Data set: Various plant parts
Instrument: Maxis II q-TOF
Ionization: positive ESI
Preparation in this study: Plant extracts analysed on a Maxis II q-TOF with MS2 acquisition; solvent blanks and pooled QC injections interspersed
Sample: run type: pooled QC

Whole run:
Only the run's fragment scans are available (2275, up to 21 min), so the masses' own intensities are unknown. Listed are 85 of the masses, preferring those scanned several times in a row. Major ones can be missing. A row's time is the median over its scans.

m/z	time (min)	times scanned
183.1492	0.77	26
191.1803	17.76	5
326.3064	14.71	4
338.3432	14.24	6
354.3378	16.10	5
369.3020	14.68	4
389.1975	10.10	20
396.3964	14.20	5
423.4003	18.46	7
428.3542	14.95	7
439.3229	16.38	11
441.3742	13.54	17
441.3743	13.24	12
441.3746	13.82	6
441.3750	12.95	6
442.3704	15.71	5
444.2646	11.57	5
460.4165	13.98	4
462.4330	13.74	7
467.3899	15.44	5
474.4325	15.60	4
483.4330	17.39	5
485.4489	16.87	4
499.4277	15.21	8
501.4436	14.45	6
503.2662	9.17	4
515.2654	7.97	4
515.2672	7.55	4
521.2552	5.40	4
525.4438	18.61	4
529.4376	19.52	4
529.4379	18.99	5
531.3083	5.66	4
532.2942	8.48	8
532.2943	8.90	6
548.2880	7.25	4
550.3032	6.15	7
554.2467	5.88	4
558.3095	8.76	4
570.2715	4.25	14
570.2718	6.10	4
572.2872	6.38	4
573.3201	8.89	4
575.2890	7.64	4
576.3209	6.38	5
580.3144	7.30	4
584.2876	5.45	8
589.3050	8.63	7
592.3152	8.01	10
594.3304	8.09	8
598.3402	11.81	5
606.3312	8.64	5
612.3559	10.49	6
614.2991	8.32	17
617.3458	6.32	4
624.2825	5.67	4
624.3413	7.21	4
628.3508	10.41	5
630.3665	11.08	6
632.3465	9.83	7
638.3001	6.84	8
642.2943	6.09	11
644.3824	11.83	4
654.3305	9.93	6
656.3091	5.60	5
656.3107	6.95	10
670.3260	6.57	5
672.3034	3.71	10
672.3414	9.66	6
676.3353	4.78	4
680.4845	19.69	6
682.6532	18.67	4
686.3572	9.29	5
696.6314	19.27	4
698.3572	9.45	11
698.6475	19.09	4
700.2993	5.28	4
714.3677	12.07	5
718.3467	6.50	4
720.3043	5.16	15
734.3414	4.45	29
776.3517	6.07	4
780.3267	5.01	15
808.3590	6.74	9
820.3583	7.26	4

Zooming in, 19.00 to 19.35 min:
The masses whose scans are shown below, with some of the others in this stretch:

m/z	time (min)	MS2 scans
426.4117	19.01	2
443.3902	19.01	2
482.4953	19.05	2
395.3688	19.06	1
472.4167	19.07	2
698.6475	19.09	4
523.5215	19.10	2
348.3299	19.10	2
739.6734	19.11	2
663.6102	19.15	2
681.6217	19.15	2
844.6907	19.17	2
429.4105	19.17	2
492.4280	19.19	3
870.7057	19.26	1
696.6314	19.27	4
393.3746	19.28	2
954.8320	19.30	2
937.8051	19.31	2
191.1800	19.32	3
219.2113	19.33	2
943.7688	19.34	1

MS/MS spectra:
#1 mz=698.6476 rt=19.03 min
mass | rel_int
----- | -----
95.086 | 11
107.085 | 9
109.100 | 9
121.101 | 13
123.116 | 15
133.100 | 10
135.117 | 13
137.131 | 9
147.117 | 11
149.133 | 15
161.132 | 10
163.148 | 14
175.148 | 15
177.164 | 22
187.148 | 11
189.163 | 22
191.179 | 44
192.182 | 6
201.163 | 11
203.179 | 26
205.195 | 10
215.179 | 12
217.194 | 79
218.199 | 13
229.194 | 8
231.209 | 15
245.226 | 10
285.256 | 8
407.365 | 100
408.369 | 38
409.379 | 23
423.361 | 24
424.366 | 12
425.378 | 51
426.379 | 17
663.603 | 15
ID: C46H84NO3+; most likely C46H80O3 as [M+NH4]+. No structure assigned.
Fragment ions: m/z 95.086 C7H11+; m/z 107.085 C8H11+; m/z 109.100 C8H13+; m/z 121.101 C9H13+; m/z 123.116 C9H15+; m/z 133.100 C10H13+; m/z 135.117 C10H15+; m/z 137.131 C10H17+; m/z 147.117 C11H15+; m/z 149.133 C11H17+; m/z 161.132 C12H17+; m/z 163.148 C12H19+; m/z 175.148 C13H19+; m/z 177.164 C13H21+; m/z 187.148 C14H19+; m/z 189.163 C14H21+; m/z 191.179 C14H23+; m/z 201.163 C15H21+; m/z 203.179 C15H23+; m/z 205.195 C15H25+; m/z 215.179 C16H23+; m/z 217.194 C16H25+; m/z 229.194 C17H25+; m/z 231.209 C17H27+; m/z 245.226 C18H29+; m/z 285.256 C21H33+; m/z 409.379 C30H49+; m/z 425.378 C30H49O+; m/z 663.603 C46H79O2+ (H2O + NH3 lost)
Chance of each structure for C46H80O3 [M+NH4]+: C=C(C)C1CCC2(C)CCC3(C)C(CCC4C5(C)C(OC(=O)CCCCCCCCCCCCCCC)CC(O)C(C)(C)C5CCC43C)C12: 0.08; C=C(C)C1CCC2(C)C(OC(=O)CCCCCCCCCCCCCCC)CC3(C)C(CCC4C5(C)CCC(O)C(C)(C)C5CCC43C)C12: 0.04; something else: 0.88

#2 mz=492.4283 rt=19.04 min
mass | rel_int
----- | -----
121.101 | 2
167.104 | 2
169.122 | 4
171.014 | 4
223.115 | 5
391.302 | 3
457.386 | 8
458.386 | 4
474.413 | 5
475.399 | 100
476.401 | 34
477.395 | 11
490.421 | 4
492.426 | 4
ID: Candidate ion formulas, none certain: C27H58NO6+, score 0.50. The first would be C27H54O6 as [M+NH4]+. If C27H58NO6+: fragment formulas: 475.399 C27H55O6+, 474.413 C27H56NO5+, 457.386 C27H53O5+, 223.115 C9H19O6+, 169.122 C10H17O2+. Precursor loses NH3 to 475.399.

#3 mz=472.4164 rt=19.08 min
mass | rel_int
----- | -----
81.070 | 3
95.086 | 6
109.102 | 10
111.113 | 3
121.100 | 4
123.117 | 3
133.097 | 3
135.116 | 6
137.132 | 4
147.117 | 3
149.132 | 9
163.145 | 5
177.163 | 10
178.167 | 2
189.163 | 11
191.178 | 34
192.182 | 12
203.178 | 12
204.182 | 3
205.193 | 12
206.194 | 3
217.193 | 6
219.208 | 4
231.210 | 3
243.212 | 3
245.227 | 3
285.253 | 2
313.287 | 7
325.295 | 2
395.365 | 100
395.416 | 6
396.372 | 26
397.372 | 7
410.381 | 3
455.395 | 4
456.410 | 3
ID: C31H54NO2+; most likely C31H50O2 as [M+NH4]+. No structure assigned.
Fragment ions: m/z 95.086 C7H11+; m/z 109.102 C8H13+; m/z 121.100 C9H13+; m/z 135.116 C10H15+; m/z 149.132 C11H17+; m/z 177.163 C13H21+; m/z 189.163 C14H21+; m/z 191.178 C14H23+; m/z 203.178 C15H23+; m/z 205.193 C15H25+; m/z 217.193 C16H25+; m/z 313.287 C23H37+; m/z 395.365 C29H47+ (C2H7NO2 lost)

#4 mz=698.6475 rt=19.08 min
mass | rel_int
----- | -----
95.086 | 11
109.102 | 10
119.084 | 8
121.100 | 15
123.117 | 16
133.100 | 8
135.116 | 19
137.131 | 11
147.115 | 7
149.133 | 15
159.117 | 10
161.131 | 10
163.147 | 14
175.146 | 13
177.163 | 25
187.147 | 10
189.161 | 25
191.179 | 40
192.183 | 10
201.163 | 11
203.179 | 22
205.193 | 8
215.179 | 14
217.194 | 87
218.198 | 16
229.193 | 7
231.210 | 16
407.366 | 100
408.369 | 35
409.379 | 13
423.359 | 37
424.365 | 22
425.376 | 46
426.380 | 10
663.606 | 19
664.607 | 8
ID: C46H84NO3+; most likely C46H80O3 as [M+NH4]+. No structure assigned.
Fragment ions: m/z 95.086 C7H11+; m/z 109.102 C8H13+; m/z 119.084 C9H11+; m/z 121.100 C9H13+; m/z 123.117 C9H15+; m/z 133.100 C10H13+; m/z 135.116 C10H15+; m/z 137.131 C10H17+; m/z 147.115 C11H15+; m/z 149.133 C11H17+; m/z 159.117 C12H15+; m/z 161.131 C12H17+; m/z 163.147 C12H19+; m/z 175.146 C13H19+; m/z 177.163 C13H21+; m/z 187.147 C14H19+; m/z 189.161 C14H21+; m/z 191.179 C14H23+; m/z 201.163 C15H21+; m/z 203.179 C15H23+; m/z 205.193 C15H25+; m/z 215.179 C16H23+; m/z 217.194 C16H25+; m/z 229.193 C17H25+; m/z 231.210 C17H27+; m/z 409.379 C30H49+; m/z 425.376 C30H49O+; m/z 663.606 C46H79O2+ (H2O + NH3 lost)
Chance of each structure for C46H80O3 [M+NH4]+: C=C(C)C1CCC2(C)CCC3(C)C(CCC4C5(C)C(OC(=O)CCCCCCCCCCCCCCC)CC(O)C(C)(C)C5CCC43C)C12: 0.08; C=C(C)C1CCC2(C)C(OC(=O)CCCCCCCCCCCCCCC)CC3(C)C(CCC4C5(C)CCC(O)C(C)(C)C5CCC43C)C12: 0.04; something else: 0.88

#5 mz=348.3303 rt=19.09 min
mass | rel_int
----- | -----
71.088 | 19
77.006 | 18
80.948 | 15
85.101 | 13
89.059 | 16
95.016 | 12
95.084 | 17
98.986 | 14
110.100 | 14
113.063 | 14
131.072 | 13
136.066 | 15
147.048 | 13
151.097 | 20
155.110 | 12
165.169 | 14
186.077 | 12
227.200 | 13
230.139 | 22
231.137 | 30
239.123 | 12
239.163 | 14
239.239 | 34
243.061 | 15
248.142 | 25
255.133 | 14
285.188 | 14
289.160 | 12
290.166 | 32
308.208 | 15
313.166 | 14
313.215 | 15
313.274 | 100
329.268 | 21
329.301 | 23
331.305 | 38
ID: Precursor loses NH3 to 331.305. By mass alone: 89.059 C4H9O2+, 85.101 C6H13+. Commonly read as 89.059 (polyethylene glycol unit), though other structures fit.

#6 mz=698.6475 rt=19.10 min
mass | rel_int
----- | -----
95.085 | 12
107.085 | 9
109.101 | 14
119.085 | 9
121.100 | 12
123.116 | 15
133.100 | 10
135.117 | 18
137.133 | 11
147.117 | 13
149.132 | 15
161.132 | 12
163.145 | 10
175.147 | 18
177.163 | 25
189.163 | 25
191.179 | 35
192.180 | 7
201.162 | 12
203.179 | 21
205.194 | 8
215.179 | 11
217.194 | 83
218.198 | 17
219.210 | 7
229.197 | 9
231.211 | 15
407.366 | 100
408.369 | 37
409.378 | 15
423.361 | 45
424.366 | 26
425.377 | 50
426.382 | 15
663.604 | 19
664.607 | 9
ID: C46H84NO3+; most likely C46H80O3 as [M+NH4]+. No structure assigned.
Fragment ions: m/z 95.085 C7H11+; m/z 107.085 C8H11+; m/z 109.101 C8H13+; m/z 119.085 C9H11+; m/z 121.100 C9H13+; m/z 123.116 C9H15+; m/z 133.100 C10H13+; m/z 135.117 C10H15+; m/z 137.133 C10H17+; m/z 147.117 C11H15+; m/z 149.132 C11H17+; m/z 161.132 C12H17+; m/z 175.147 C13H19+; m/z 177.163 C13H21+; m/z 189.163 C14H21+; m/z 191.179 C14H23+; m/z 201.162 C15H21+; m/z 203.179 C15H23+; m/z 205.194 C15H25+; m/z 215.179 C16H23+; m/z 217.194 C16H25+; m/z 219.210 C16H27+; m/z 229.197 C17H25+; m/z 231.211 C17H27+; m/z 409.378 C30H49+; m/z 425.377 C30H49O+; m/z 663.604 C46H79O2+ (H2O + NH3 lost)
Chance of each structure for C46H80O3 [M+NH4]+: C=C(C)C1CCC2(C)CCC3(C)C(CCC4C5(C)C(OC(=O)CCCCCCCCCCCCCCC)CC(O)C(C)(C)C5CCC43C)C12: 0.08; C=C(C)C1CCC2(C)C(OC(=O)CCCCCCCCCCCCCCC)CC3(C)C(CCC4C5(C)CCC(O)C(C)(C)C5CCC43C)C12: 0.04; something else: 0.88

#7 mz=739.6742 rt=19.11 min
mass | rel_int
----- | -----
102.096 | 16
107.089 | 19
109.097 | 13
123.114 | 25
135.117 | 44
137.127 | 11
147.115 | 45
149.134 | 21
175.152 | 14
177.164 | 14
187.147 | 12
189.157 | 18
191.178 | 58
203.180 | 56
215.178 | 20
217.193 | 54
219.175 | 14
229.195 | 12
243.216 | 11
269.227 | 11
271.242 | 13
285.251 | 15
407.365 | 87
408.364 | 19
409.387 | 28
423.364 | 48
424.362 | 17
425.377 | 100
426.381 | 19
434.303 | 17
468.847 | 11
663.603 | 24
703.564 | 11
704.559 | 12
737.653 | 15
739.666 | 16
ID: Tentative composition C48H87N2O3+. This ion alone may not settle the call.
Fragment ions: m/z 135.117 C10H15+; m/z 147.115 C11H15+; m/z 149.134 C11H17+; m/z 177.164 C13H21+; m/z 187.147 C14H19+; m/z 189.157 C9H21N2O2+; m/z 191.178 C14H23+; m/z 203.180 C15H23+; m/z 215.178 C16H23+; m/z 217.193 C16H25+; m/z 219.175 C15H23O+; m/z 229.195 C17H25+; m/z 269.227 C20H29+; m/z 271.242 C20H31+; m/z 285.251 C16H33N2O2+; m/z 408.364 C29H46N+; m/z 409.387 C30H49+; m/z 423.364 C30H47O+; m/z 663.603 C46H79O2+ (C2H8N2O lost); m/z 739.666 C48H87N2O3+ (precursor)

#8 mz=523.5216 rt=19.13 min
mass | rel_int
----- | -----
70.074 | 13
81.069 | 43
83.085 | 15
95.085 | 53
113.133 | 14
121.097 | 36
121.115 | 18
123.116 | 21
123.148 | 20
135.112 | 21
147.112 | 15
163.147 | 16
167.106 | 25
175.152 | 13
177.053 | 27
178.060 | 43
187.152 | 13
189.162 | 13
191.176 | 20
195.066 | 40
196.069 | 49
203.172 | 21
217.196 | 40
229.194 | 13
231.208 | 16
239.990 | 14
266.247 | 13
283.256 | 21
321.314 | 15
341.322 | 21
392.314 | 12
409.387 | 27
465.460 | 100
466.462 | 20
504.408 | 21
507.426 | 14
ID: Tentative composition C33H67N2O2+. This ion alone may not settle the call.
Fragment ions: m/z 81.069 C6H9+; m/z 83.085 C6H11+; m/z 95.085 C7H11+; m/z 113.133 C8H17+; m/z 121.097 C4H13N2O2+; m/z 123.116 C9H15+; m/z 135.112 C5H15N2O2+; m/z 147.112 C6H15N2O2+; m/z 163.147 C12H19+; m/z 167.106 C10H15O2+; m/z 189.162 C14H21+; m/z 191.176 C9H23N2O2+; m/z 217.196 C16H25+; m/z 229.194 C17H25+; m/z 266.247 C17H32NO+; m/z 321.314 C22H41O+; m/z 465.460 C31H61O2+ (C2H6N2 lost)

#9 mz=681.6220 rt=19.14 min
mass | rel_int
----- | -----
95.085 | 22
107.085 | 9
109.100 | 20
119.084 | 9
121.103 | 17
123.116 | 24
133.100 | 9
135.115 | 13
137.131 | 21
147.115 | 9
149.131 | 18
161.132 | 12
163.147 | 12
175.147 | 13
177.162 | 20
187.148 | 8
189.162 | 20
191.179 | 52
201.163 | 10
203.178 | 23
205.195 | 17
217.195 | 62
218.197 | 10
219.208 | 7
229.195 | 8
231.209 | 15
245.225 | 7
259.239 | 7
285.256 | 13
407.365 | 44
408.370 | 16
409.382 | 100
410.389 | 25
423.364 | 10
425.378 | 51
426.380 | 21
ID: Comes out with scan 1, and the two masses fit one molecule, C46H80O3, as [M+NH4]+ there and [M+H]+ here. That would make the ion C46H81O3+.
Fragment ions: m/z 95.085 C7H11+; m/z 107.085 C8H11+; m/z 109.100 C8H13+; m/z 119.084 C9H11+; m/z 121.103 C9H13+; m/z 123.116 C9H15+; m/z 133.100 C10H13+; m/z 135.115 C10H15+; m/z 137.131 C10H17+; m/z 147.115 C11H15+; m/z 149.131 C11H17+; m/z 161.132 C12H17+; m/z 163.147 C12H19+; m/z 175.147 C13H19+; m/z 177.162 C13H21+; m/z 187.148 C14H19+; m/z 189.162 C14H21+; m/z 191.179 C14H23+; m/z 201.163 C15H21+; m/z 203.178 C15H23+; m/z 205.195 C15H25+; m/z 217.195 C16H25+; m/z 219.208 C16H27+; m/z 229.195 C17H25+; m/z 231.209 C17H27+; m/z 245.225 C18H29+; m/z 259.239 C19H31+; m/z 285.256 C21H33+; m/z 407.365 C30H47+; m/z 409.382 C30H49+; m/z 423.364 C30H47O+; m/z 425.378 C30H49O+

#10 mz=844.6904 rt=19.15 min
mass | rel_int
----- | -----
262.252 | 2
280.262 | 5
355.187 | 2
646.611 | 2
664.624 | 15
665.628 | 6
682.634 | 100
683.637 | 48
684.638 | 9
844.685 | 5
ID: C48H94NO10+; most likely C48H93NO10 as [M+H]+. No structure assigned. Likely class: Sphingolipids.
Fragment ions: m/z 280.262 C18H34NO+; m/z 664.624 C42H82NO4+; m/z 682.634 C42H84NO5+; m/z 844.685 C48H94NO10+ (precursor)

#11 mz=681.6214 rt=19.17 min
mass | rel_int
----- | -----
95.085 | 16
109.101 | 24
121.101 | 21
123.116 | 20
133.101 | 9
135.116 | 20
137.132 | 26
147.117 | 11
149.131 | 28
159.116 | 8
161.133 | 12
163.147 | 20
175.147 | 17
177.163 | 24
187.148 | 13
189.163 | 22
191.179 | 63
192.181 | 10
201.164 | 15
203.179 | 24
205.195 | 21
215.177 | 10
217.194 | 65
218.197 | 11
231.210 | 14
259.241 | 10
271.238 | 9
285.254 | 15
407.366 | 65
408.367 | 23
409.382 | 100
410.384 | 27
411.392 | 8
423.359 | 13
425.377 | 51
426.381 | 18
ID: Elutes with scan 1, and the two masses fit one molecule, C46H80O3, as [M+NH4]+ there and [M+H]+ here. That would make the ion C46H81O3+.
Fragment ions: m/z 95.085 C7H11+; m/z 109.101 C8H13+; m/z 121.101 C9H13+; m/z 123.116 C9H15+; m/z 133.101 C10H13+; m/z 135.116 C10H15+; m/z 137.132 C10H17+; m/z 147.117 C11H15+; m/z 149.131 C11H17+; m/z 159.116 C12H15+; m/z 161.133 C12H17+; m/z 163.147 C12H19+; m/z 175.147 C13H19+; m/z 177.163 C13H21+; m/z 187.148 C14H19+; m/z 189.163 C14H21+; m/z 191.179 C14H23+; m/z 201.164 C15H21+; m/z 203.179 C15H23+; m/z 205.195 C15H25+; m/z 215.177 C16H23+; m/z 217.194 C16H25+; m/z 231.210 C17H27+; m/z 259.241 C19H31+; m/z 271.238 C20H31+; m/z 285.254 C21H33+; m/z 407.366 C30H47+; m/z 409.382 C30H49+; m/z 423.359 C30H47O+; m/z 425.377 C30H49O+

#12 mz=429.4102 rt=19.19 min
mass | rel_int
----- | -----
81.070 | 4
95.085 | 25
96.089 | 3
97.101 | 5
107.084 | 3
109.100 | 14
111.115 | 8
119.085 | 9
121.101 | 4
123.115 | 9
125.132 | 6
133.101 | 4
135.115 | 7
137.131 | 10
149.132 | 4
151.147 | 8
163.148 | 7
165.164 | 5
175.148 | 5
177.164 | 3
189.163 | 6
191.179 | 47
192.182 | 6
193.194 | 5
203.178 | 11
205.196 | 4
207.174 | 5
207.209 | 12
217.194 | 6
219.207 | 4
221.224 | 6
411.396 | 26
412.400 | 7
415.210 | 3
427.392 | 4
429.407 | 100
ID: C30H53O+; most likely C30H52O as [M+H]+. No structure assigned.
Fragment ions: m/z 81.070 C6H9+; m/z 95.085 C7H11+; m/z 97.101 C7H13+; m/z 107.084 C8H11+; m/z 109.100 C8H13+; m/z 111.115 C8H15+; m/z 119.085 C9H11+; m/z 121.101 C9H13+; m/z 123.115 C9H15+; m/z 125.132 C9H17+; m/z 133.101 C10H13+; m/z 135.115 C10H15+; m/z 137.131 C10H17+; m/z 149.132 C11H17+; m/z 151.147 C11H19+; m/z 163.148 C12H19+; m/z 165.164 C12H21+; m/z 175.148 C13H19+; m/z 177.164 C13H21+; m/z 189.163 C14H21+; m/z 191.179 C14H23+; m/z 193.194 C14H25+; m/z 203.178 C15H23+; m/z 205.196 C15H25+; m/z 207.174 C14H23O+; m/z 207.209 C15H27+; m/z 217.194 C16H25+; m/z 221.224 C16H29+; m/z 411.396 C30H51+ (H2O lost); m/z 429.407 C30H53O+ (precursor)

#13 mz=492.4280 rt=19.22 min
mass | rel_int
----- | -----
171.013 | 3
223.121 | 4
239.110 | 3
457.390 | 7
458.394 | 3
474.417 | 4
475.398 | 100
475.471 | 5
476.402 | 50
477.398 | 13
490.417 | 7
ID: Candidate ion formulas, none certain: C27H58NO6+, score 0.62. If C27H58NO6+: assigned ions: 475.398 C27H55O6+, 474.417 C27H56NO5+, 457.390 C27H53O5+. Precursor loses NH3 to 475.398.

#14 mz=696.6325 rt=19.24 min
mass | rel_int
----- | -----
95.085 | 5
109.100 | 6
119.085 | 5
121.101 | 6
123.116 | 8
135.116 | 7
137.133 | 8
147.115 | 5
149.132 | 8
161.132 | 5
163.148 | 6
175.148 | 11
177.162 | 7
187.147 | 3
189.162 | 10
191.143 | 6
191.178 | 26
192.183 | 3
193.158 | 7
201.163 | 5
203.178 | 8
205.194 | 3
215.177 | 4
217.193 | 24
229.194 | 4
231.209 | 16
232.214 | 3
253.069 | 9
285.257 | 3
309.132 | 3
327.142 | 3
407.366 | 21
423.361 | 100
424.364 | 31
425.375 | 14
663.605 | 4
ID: Candidate ion formulas, none certain: C46H82NO3+, score 0.42.

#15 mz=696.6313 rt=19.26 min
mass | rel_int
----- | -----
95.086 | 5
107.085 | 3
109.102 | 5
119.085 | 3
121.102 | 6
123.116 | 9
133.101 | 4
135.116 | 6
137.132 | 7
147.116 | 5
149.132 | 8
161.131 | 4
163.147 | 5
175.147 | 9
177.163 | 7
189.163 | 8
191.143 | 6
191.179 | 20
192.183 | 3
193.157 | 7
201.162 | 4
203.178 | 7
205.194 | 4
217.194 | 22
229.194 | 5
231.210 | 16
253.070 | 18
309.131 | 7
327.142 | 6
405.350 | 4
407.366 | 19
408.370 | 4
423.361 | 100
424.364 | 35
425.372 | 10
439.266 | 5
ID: Tentative composition C39H84NO8+. What was isolated is the M+2 isotope of that ion.

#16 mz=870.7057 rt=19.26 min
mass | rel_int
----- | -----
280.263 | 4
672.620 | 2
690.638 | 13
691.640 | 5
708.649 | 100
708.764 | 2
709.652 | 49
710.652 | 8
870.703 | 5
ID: C50H96NO10+; most likely C50H95NO10 as [M+H]+. No structure assigned.
Fragment ions: m/z 280.263 C18H34NO+; m/z 690.638 C44H84NO4+; m/z 708.649 C44H86NO5+; m/z 870.703 C50H96NO10+ (precursor)

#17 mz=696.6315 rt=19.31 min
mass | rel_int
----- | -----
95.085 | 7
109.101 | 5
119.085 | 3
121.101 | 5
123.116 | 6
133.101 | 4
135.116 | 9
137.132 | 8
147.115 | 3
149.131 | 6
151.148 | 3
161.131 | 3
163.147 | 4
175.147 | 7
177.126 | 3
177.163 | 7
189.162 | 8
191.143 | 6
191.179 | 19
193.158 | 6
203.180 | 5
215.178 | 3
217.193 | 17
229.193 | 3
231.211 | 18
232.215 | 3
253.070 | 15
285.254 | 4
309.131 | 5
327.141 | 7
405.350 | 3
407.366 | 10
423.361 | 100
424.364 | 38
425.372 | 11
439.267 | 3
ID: Candidate ion formulas, none certain: C46H82NO3+, score 0.46.

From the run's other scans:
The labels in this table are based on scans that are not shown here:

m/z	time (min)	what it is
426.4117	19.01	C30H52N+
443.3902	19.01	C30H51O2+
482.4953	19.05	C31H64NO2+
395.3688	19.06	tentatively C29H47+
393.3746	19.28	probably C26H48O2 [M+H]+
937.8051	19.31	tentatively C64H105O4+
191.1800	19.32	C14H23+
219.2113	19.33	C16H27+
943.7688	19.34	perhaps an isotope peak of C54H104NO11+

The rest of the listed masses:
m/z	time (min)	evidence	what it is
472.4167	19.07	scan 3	probably C31H50O2 [M+NH4]+
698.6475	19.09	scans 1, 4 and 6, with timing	probably [M+NH4]+ of the molecule that gives 681.6217 (C46H80O3)
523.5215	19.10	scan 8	tentatively C33H67N2O2+
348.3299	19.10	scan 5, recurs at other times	unlabelled (perhaps background, or a peak's tail)
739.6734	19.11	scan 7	tentatively C48H87N2O3+
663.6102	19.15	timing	probably [M+H-H2O]+ of the molecule that gives 681.6217 (C46H80O3)
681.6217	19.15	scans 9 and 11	probably C46H80O3 [M+H]+
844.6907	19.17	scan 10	probably C48H93NO10 [M+H]+
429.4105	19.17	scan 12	probably C30H52O [M+H]+
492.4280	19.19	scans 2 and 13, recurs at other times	unlabelled (perhaps background, or a peak's tail)
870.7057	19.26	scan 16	probably C50H95NO10 [M+H]+
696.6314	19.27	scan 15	perhaps an isotope peak of C39H84NO8+
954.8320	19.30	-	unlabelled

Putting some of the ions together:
- At 19.15 min, 3 masses probably come from one molecule, C46H80O3: 681.6217 [M+H]+, 698.6475 [M+NH4]+ and 663.6102 [M+H-H2O]+.